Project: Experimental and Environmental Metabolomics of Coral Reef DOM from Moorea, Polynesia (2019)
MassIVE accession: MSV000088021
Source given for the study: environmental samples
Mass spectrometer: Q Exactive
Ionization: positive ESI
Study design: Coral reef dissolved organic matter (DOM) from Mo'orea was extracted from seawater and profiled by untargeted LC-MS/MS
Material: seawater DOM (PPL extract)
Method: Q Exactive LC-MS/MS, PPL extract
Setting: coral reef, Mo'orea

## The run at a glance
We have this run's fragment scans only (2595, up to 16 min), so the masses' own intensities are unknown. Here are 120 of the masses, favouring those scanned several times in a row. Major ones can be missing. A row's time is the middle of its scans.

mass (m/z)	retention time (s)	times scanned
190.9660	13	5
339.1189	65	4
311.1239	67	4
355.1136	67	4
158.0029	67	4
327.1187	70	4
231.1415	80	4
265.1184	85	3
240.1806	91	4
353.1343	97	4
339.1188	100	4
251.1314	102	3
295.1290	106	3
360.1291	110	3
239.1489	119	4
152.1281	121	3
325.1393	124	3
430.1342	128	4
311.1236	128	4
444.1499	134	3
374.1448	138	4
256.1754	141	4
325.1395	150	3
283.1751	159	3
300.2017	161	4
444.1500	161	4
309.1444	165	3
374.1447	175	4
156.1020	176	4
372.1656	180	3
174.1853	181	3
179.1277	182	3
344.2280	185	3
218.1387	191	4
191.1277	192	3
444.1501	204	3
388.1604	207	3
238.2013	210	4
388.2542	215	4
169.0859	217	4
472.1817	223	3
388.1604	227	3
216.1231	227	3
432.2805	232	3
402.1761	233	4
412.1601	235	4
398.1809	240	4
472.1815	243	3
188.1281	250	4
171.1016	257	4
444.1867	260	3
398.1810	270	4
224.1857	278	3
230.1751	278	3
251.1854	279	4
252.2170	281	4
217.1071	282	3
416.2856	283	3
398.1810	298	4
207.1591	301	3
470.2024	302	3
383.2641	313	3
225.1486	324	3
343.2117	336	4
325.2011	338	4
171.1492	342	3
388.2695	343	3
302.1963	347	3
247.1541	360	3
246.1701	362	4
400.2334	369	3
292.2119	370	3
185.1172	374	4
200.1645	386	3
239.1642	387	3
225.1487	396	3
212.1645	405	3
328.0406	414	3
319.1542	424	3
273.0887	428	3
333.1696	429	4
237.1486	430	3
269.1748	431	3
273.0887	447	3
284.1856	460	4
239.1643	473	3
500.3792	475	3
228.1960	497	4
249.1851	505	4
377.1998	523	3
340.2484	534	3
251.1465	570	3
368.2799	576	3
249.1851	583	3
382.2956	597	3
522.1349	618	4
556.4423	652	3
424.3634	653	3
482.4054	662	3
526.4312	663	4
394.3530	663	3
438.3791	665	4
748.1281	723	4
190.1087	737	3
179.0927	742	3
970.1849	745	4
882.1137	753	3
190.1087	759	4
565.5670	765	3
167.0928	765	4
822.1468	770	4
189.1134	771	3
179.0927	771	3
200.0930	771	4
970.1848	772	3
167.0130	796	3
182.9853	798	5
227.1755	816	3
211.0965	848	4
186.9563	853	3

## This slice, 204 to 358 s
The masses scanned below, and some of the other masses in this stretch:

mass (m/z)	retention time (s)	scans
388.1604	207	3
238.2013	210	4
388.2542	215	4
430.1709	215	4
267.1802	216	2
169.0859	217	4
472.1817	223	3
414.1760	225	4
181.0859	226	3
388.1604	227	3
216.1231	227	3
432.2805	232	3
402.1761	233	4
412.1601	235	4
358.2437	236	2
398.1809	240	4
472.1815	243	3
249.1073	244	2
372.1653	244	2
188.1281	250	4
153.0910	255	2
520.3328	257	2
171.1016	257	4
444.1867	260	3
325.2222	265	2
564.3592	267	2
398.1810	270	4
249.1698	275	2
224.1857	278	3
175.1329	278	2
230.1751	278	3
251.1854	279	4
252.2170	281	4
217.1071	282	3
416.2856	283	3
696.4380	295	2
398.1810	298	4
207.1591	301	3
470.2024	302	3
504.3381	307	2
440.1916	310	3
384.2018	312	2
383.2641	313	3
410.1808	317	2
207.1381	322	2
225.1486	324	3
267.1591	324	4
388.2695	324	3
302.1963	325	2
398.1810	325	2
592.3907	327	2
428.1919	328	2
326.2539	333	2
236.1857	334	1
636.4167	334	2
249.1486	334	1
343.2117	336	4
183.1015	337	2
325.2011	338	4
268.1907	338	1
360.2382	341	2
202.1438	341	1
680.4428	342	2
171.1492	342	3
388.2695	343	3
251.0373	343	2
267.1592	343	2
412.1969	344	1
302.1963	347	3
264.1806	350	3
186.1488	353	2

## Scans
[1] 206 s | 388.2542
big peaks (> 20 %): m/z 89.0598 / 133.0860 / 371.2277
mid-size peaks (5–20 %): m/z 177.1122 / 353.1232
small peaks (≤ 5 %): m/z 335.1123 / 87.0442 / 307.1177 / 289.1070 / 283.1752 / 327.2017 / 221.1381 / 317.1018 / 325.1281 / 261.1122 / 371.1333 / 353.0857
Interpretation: [M+NH4]+ of C16H34O9, probably Octaethylene glycol, OCCOCCOCCOCCOCCOCCOCCOCCO. Confidence 0.89. Likely class: Organooxygen compounds.
Chance of each structure for C16H34O9 [M+NH4]+:
- 0.89 Octaethylene glycol, OCCOCCOCCOCCOCCOCCOCCOCCO
- 0.11 something else

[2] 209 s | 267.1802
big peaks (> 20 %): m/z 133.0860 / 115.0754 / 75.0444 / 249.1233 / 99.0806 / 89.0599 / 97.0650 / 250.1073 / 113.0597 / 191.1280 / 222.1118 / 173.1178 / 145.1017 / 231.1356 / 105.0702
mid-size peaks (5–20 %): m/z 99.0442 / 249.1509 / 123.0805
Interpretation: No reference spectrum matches. Candidate ion formulas, none certain: C12H27O6+, score 0.61. Top candidate: [M+H]+ of C12H26O6. Low-mass fragments fit 133.0860 C6H13O3+, 89.0599 C4H9O2+, 75.0444 C3H7O2+.

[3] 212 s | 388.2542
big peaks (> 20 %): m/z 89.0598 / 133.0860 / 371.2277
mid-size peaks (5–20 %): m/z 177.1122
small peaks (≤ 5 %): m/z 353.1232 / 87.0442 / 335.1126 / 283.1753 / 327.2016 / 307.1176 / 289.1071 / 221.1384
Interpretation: [M+NH4]+ of C16H34O9, probably Octaethylene glycol, OCCOCCOCCOCCOCCOCCOCCOCCO. Confidence 0.90. Likely class: Organooxygen compounds.
Chance of each structure for C16H34O9 [M+NH4]+:
- 0.90 Octaethylene glycol, OCCOCCOCCOCCOCCOCCOCCOCCO
- 0.10 something else

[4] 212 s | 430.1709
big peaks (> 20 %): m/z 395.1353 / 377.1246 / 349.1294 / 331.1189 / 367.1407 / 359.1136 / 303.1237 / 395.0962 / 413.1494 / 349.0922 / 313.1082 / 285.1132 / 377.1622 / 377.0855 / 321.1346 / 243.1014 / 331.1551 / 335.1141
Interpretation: Likely formula C19H24O10 ([M+NH4]+, ion C19H28NO10+).

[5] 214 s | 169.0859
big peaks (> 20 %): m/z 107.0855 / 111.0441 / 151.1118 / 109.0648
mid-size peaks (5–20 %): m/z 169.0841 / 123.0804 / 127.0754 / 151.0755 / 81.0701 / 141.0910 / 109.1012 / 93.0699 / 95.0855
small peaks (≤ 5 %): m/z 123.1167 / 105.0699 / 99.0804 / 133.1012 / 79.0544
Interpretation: Likely formula C9H12O3 ([M+H]+, ion C9H13O3+). Confidence 0.79.

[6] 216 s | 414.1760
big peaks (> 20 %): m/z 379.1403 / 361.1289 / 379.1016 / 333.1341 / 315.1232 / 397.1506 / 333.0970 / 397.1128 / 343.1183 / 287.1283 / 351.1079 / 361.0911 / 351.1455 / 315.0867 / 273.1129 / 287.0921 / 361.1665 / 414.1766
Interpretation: Likely formula C19H24O9 ([M+NH4]+, ion C19H28NO9+). Confidence 0.99.

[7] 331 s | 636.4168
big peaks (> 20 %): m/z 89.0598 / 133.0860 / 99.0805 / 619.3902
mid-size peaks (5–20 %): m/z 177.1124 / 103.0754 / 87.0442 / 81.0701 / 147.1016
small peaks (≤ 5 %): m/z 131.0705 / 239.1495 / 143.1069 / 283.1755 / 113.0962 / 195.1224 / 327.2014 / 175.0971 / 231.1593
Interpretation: Likely formula C28H58O14 ([M+NH4]+, ion C28H62NO14+). Confidence 0.99.

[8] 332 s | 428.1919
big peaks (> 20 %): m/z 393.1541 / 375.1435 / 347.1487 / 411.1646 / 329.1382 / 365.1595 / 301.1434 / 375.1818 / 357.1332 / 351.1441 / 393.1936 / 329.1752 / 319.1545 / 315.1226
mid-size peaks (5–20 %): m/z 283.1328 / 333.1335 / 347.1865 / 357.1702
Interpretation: Likely formula C20H26O9 ([M+NH4]+, ion C20H30NO9+). Confidence 0.95.

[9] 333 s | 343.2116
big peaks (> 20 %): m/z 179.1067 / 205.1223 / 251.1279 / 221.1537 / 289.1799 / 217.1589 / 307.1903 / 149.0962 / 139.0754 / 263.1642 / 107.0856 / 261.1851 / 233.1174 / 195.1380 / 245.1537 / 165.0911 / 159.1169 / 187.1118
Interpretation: Ion formula C18H31O6+; adduct and structure open. Confidence 1.00.

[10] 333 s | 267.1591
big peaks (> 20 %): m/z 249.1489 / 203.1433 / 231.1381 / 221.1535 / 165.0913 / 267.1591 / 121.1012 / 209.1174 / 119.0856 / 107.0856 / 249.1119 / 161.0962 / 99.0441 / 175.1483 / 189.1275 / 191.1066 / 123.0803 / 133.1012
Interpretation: Level 3: related to the [M+H]+ ion of parthenolide, C=C1C(=O)OC2C1CCC(C)=CCCC1(C)OC21, with +H2O (+18.0106 Da). 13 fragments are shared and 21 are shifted. Ion formula C15H23O4+. Probably water added: a hydrated form, or a less dehydrated ion of the same compound; the site is not known. The scaffold is a hypothesis.

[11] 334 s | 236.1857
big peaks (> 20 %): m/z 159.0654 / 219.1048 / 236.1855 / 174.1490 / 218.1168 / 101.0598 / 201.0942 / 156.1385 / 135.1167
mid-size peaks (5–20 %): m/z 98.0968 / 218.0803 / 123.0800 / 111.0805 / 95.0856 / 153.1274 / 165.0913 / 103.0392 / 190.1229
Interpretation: Tentative composition C11H26NO4+. This scan alone may not settle the call.

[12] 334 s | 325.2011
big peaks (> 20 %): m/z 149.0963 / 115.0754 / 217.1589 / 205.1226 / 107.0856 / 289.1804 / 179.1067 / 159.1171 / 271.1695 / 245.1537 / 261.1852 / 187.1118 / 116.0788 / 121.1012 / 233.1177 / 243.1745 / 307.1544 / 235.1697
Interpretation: Ion formula C18H29O5+; adduct and structure open. Confidence 0.99.

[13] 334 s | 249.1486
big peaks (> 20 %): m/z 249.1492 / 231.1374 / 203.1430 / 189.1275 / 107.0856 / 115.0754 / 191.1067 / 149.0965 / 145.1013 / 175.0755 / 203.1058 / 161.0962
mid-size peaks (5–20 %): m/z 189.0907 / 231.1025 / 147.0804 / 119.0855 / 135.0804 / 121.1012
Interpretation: Likely formula C15H20O3 ([M+H]+, ion C15H21O3+). Confidence 0.82.

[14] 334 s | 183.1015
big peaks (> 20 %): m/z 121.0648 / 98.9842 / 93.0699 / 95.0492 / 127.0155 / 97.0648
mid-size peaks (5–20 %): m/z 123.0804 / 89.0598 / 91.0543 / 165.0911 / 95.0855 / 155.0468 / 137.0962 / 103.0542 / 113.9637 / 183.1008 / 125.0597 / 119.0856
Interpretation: Likely formula C10H14O3 ([M+H]+, ion C10H15O3+). Confidence 0.90.
Chance of each structure for C10H14O3 [M+H]+:
- 0.10 2-(2-phenoxyethoxy)ethanol, OCCOCCOc1ccccc1
- 0.90 something else

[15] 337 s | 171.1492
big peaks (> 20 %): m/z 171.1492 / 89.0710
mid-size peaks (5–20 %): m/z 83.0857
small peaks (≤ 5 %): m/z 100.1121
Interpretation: Likely formula C9H18N2O ([M+H]+, ion C9H19N2O+). Confidence 0.93.
Chance of each structure for C9H18N2O [M+H]+:
- 0.08 2-amino-N-cyclohexylpropanamide, CC(N)C(=O)NC1CCCCC1
- 0.04 2-(methylamino)-N-(1-methylcyclopentyl)acetamide, CNCC(=O)NC1(C)CCCC1
- 0.04 1-Cyclohexyl-3-ethylurea, CCNC(=O)NC1CCCCC1
- 0.84 something else

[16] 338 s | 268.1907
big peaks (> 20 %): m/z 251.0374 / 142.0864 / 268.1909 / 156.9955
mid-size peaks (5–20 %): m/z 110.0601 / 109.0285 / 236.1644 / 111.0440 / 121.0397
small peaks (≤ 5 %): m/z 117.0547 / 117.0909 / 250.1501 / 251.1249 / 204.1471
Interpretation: Likely formula C15H25NO3 ([M+H]+, ion C15H26NO3+). Some main peaks are unassigned, so the spectrum may be mixed.

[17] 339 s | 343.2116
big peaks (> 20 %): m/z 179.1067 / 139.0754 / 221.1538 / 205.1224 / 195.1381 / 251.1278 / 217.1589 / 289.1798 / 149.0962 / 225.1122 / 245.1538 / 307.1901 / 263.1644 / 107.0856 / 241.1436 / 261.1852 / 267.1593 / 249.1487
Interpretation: Ion formula C18H31O6+; adduct and structure open. Confidence 1.00.

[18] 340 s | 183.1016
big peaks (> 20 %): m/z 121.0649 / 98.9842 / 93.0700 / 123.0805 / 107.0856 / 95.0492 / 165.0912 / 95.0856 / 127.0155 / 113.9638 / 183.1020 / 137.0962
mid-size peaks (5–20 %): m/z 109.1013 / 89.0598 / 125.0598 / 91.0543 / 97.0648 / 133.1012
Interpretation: Likely formula C10H14O3 ([M+H]+, ion C10H15O3+). Confidence 0.90.

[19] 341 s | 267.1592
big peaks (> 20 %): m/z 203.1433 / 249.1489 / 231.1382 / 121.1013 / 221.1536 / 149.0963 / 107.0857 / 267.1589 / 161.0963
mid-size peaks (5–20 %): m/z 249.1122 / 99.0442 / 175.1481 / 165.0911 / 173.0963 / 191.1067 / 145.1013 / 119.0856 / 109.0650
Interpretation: Ion formula C15H23O4+; adduct and structure open. Confidence 1.00. Likely class: Prenol lipids.

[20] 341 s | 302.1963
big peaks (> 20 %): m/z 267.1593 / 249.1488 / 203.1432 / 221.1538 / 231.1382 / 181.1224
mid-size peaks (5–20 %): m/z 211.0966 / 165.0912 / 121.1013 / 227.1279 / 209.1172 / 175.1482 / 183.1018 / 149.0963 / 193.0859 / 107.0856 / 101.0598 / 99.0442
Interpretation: Ion formula C15H28NO5+; adduct and structure open. Confidence 1.00.

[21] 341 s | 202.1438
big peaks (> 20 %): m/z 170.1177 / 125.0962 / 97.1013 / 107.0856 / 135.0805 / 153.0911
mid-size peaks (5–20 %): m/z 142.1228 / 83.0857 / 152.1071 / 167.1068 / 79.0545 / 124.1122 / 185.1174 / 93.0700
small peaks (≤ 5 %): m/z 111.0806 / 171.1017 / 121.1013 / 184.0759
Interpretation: Likely formula C10H19NO3 ([M+H]+, ion C10H20NO3+). Confidence 0.99. Likely class: Fatty Acyls.
Chance of each structure for C10H19NO3 [M+H]+:
- 0.42 methyl 9-amino-9-oxononanoate, COC(=O)CCCCCCCC(N)=O
- 0.03 10-amino-10-oxodecanoic acid, NC(=O)CCCCCCCCC(=O)O
- 0.03 8-amino-3,6-dimethyl-8-oxooctanoic acid, CC(CCC(C)CC(=O)O)CC(N)=O
- 0.52 something else

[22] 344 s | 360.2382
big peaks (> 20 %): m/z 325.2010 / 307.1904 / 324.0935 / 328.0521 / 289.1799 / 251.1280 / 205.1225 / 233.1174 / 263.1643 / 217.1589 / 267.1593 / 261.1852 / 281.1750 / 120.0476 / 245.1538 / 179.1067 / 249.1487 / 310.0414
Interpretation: Likely formula C18H30O6 ([M+NH4]+, ion C18H34NO6+). Confidence 0.98.

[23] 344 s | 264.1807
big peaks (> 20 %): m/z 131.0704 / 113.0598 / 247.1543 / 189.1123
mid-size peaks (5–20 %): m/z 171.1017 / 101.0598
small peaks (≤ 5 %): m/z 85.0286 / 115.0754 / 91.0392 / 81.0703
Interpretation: Likely formula C12H22O5 ([M+NH4]+, ion C12H26NO5+). Confidence 0.95.

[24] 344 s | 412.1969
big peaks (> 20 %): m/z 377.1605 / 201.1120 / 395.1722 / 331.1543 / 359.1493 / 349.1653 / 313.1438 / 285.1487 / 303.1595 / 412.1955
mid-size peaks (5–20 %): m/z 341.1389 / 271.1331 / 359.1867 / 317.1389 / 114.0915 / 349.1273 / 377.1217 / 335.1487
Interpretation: Likely formula C20H26O8 ([M+NH4]+, ion C20H30NO8+). Confidence 0.97.

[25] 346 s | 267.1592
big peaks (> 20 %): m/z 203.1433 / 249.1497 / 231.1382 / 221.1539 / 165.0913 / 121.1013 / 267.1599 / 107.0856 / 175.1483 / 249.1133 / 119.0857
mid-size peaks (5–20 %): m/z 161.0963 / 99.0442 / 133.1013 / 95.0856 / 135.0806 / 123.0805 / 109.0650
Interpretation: Ion formula C15H23O4+; adduct and structure open. Confidence 1.00. Likely class: Prenol lipids.

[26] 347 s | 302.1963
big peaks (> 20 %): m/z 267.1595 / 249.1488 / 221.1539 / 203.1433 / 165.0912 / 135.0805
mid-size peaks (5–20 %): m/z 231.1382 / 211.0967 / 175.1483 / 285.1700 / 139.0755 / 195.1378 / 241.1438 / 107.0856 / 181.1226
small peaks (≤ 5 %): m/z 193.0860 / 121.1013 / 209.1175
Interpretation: Ion formula C15H28NO5+; adduct and structure open. Confidence 1.00.

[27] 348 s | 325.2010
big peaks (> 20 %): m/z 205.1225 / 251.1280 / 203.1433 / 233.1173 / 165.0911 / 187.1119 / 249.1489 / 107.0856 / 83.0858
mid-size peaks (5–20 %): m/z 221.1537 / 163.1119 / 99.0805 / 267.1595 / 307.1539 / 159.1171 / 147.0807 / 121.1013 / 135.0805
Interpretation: Comes out with scan 22, and the two masses fit one molecule, C18H30O6, as [M+NH4]+ there and [M+H-H2O]+ here. The ion is then C18H29O5+.

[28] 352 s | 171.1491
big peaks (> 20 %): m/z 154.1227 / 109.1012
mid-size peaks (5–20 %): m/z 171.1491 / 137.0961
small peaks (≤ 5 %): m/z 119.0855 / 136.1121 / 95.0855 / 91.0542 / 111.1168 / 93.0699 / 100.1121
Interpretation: Likely formula C9H18N2O ([M+H]+, ion C9H19N2O+). Confidence 0.73.
Chance of each structure for C9H18N2O [M+H]+:
- 0.18 2-[1-(aminomethyl)cyclohexyl]acetamide, NCC1(CC(N)=O)CCCCC1
- 0.03 7-(3-aminopropyl)azepan-2-one, NCCCC1CCCCC(=O)N1
- 0.79 something else

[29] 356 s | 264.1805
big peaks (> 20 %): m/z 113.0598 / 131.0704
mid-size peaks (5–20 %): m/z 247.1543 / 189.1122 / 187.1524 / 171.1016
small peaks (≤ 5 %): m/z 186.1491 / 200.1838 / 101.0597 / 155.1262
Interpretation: Likely formula C12H22O5 ([M+NH4]+, ion C12H26NO5+). Confidence 0.95.

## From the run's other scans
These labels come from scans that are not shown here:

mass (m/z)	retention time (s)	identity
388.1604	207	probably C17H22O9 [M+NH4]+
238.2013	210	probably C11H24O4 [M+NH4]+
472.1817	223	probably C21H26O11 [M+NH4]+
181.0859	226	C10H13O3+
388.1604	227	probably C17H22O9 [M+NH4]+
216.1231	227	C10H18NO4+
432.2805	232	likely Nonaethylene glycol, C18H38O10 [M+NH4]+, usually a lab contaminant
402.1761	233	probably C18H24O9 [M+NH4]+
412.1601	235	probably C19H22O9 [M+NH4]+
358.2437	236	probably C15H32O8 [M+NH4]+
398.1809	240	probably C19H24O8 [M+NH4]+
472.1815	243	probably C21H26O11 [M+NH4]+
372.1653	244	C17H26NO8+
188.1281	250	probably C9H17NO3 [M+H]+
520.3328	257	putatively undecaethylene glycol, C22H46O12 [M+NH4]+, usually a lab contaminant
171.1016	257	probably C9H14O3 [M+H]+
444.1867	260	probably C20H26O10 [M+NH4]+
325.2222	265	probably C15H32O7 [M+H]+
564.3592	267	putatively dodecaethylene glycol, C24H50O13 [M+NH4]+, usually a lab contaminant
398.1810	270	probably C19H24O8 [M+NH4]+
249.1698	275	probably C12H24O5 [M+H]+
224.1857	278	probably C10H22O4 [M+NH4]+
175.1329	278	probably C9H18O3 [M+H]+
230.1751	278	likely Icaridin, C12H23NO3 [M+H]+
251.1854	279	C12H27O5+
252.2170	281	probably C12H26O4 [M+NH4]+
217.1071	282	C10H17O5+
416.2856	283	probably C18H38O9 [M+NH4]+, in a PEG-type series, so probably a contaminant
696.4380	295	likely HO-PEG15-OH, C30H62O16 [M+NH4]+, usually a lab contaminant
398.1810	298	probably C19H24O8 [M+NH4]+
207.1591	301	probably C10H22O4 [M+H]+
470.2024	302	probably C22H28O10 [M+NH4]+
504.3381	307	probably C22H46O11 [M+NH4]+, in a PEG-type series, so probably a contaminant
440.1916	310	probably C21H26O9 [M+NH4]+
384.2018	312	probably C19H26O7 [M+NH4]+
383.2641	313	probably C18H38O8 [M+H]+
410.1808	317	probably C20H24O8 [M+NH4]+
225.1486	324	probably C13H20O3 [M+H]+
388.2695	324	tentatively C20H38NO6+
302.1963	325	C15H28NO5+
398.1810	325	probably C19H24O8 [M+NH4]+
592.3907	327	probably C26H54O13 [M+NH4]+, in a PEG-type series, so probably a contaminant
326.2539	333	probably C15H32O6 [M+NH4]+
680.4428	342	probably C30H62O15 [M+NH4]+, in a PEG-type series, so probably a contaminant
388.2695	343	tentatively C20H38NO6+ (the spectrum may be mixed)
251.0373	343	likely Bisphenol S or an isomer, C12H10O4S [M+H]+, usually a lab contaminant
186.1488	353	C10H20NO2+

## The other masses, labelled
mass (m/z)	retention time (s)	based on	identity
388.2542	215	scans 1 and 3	likely Octaethylene glycol, C16H34O9 [M+NH4]+, usually a lab contaminant
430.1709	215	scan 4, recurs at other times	probably C19H24O10 [M+NH4]+ (perhaps background, or a peak's tail)
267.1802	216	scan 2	unlabelled
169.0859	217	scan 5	probably C9H12O3 [M+H]+
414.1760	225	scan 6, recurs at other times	probably C19H24O9 [M+NH4]+ (perhaps background, or a peak's tail)
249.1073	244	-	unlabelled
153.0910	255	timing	probably [M+H-H2O]+ of the molecule that gives 171.1016 (C9H14O3)
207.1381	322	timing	probably [M+H-H2O]+ of the molecule that gives 225.1486 (C13H20O3)
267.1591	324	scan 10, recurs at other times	C15H23O4+ (perhaps background, or a peak's tail)
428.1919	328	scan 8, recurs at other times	probably C20H26O9 [M+NH4]+ (perhaps background, or a peak's tail)
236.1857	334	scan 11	tentatively C11H26NO4+
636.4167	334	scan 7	probably C28H58O14 [M+NH4]+, in a PEG-type series, so probably a contaminant
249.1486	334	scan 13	probably C15H20O3 [M+H]+
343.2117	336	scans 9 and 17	C18H31O6+
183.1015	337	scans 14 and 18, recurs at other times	probably C10H14O3 [M+H]+ (perhaps background, or a peak's tail)
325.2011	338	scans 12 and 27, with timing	probably [M+H-H2O]+ of the molecule that gives 360.2382 (C18H30O6)
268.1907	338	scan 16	probably C15H25NO3 [M+H]+ (the spectrum may be mixed)
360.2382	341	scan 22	probably C18H30O6 [M+NH4]+
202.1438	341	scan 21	probably C10H19NO3 [M+H]+
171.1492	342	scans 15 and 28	probably C9H18N2O [M+H]+
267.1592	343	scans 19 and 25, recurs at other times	C15H23O4+ (perhaps background, or a peak's tail)
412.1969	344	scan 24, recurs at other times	probably C20H26O8 [M+NH4]+ (perhaps background, or a peak's tail)
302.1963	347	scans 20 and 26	C15H28NO5+
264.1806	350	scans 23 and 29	probably C12H22O5 [M+NH4]+

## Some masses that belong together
- At 257 s, 2 masses probably come from one molecule, C9H14O3: 171.1016 [M+H]+ and 153.0910 [M+H-H2O]+.
- At 324 s, 2 masses probably come from one molecule, C13H20O3: 225.1486 [M+H]+ and 207.1381 [M+H-H2O]+.
- At 341 s, 2 masses probably come from one molecule, C18H30O6: 360.2382 [M+NH4]+ and 325.2011 [M+H-H2O]+.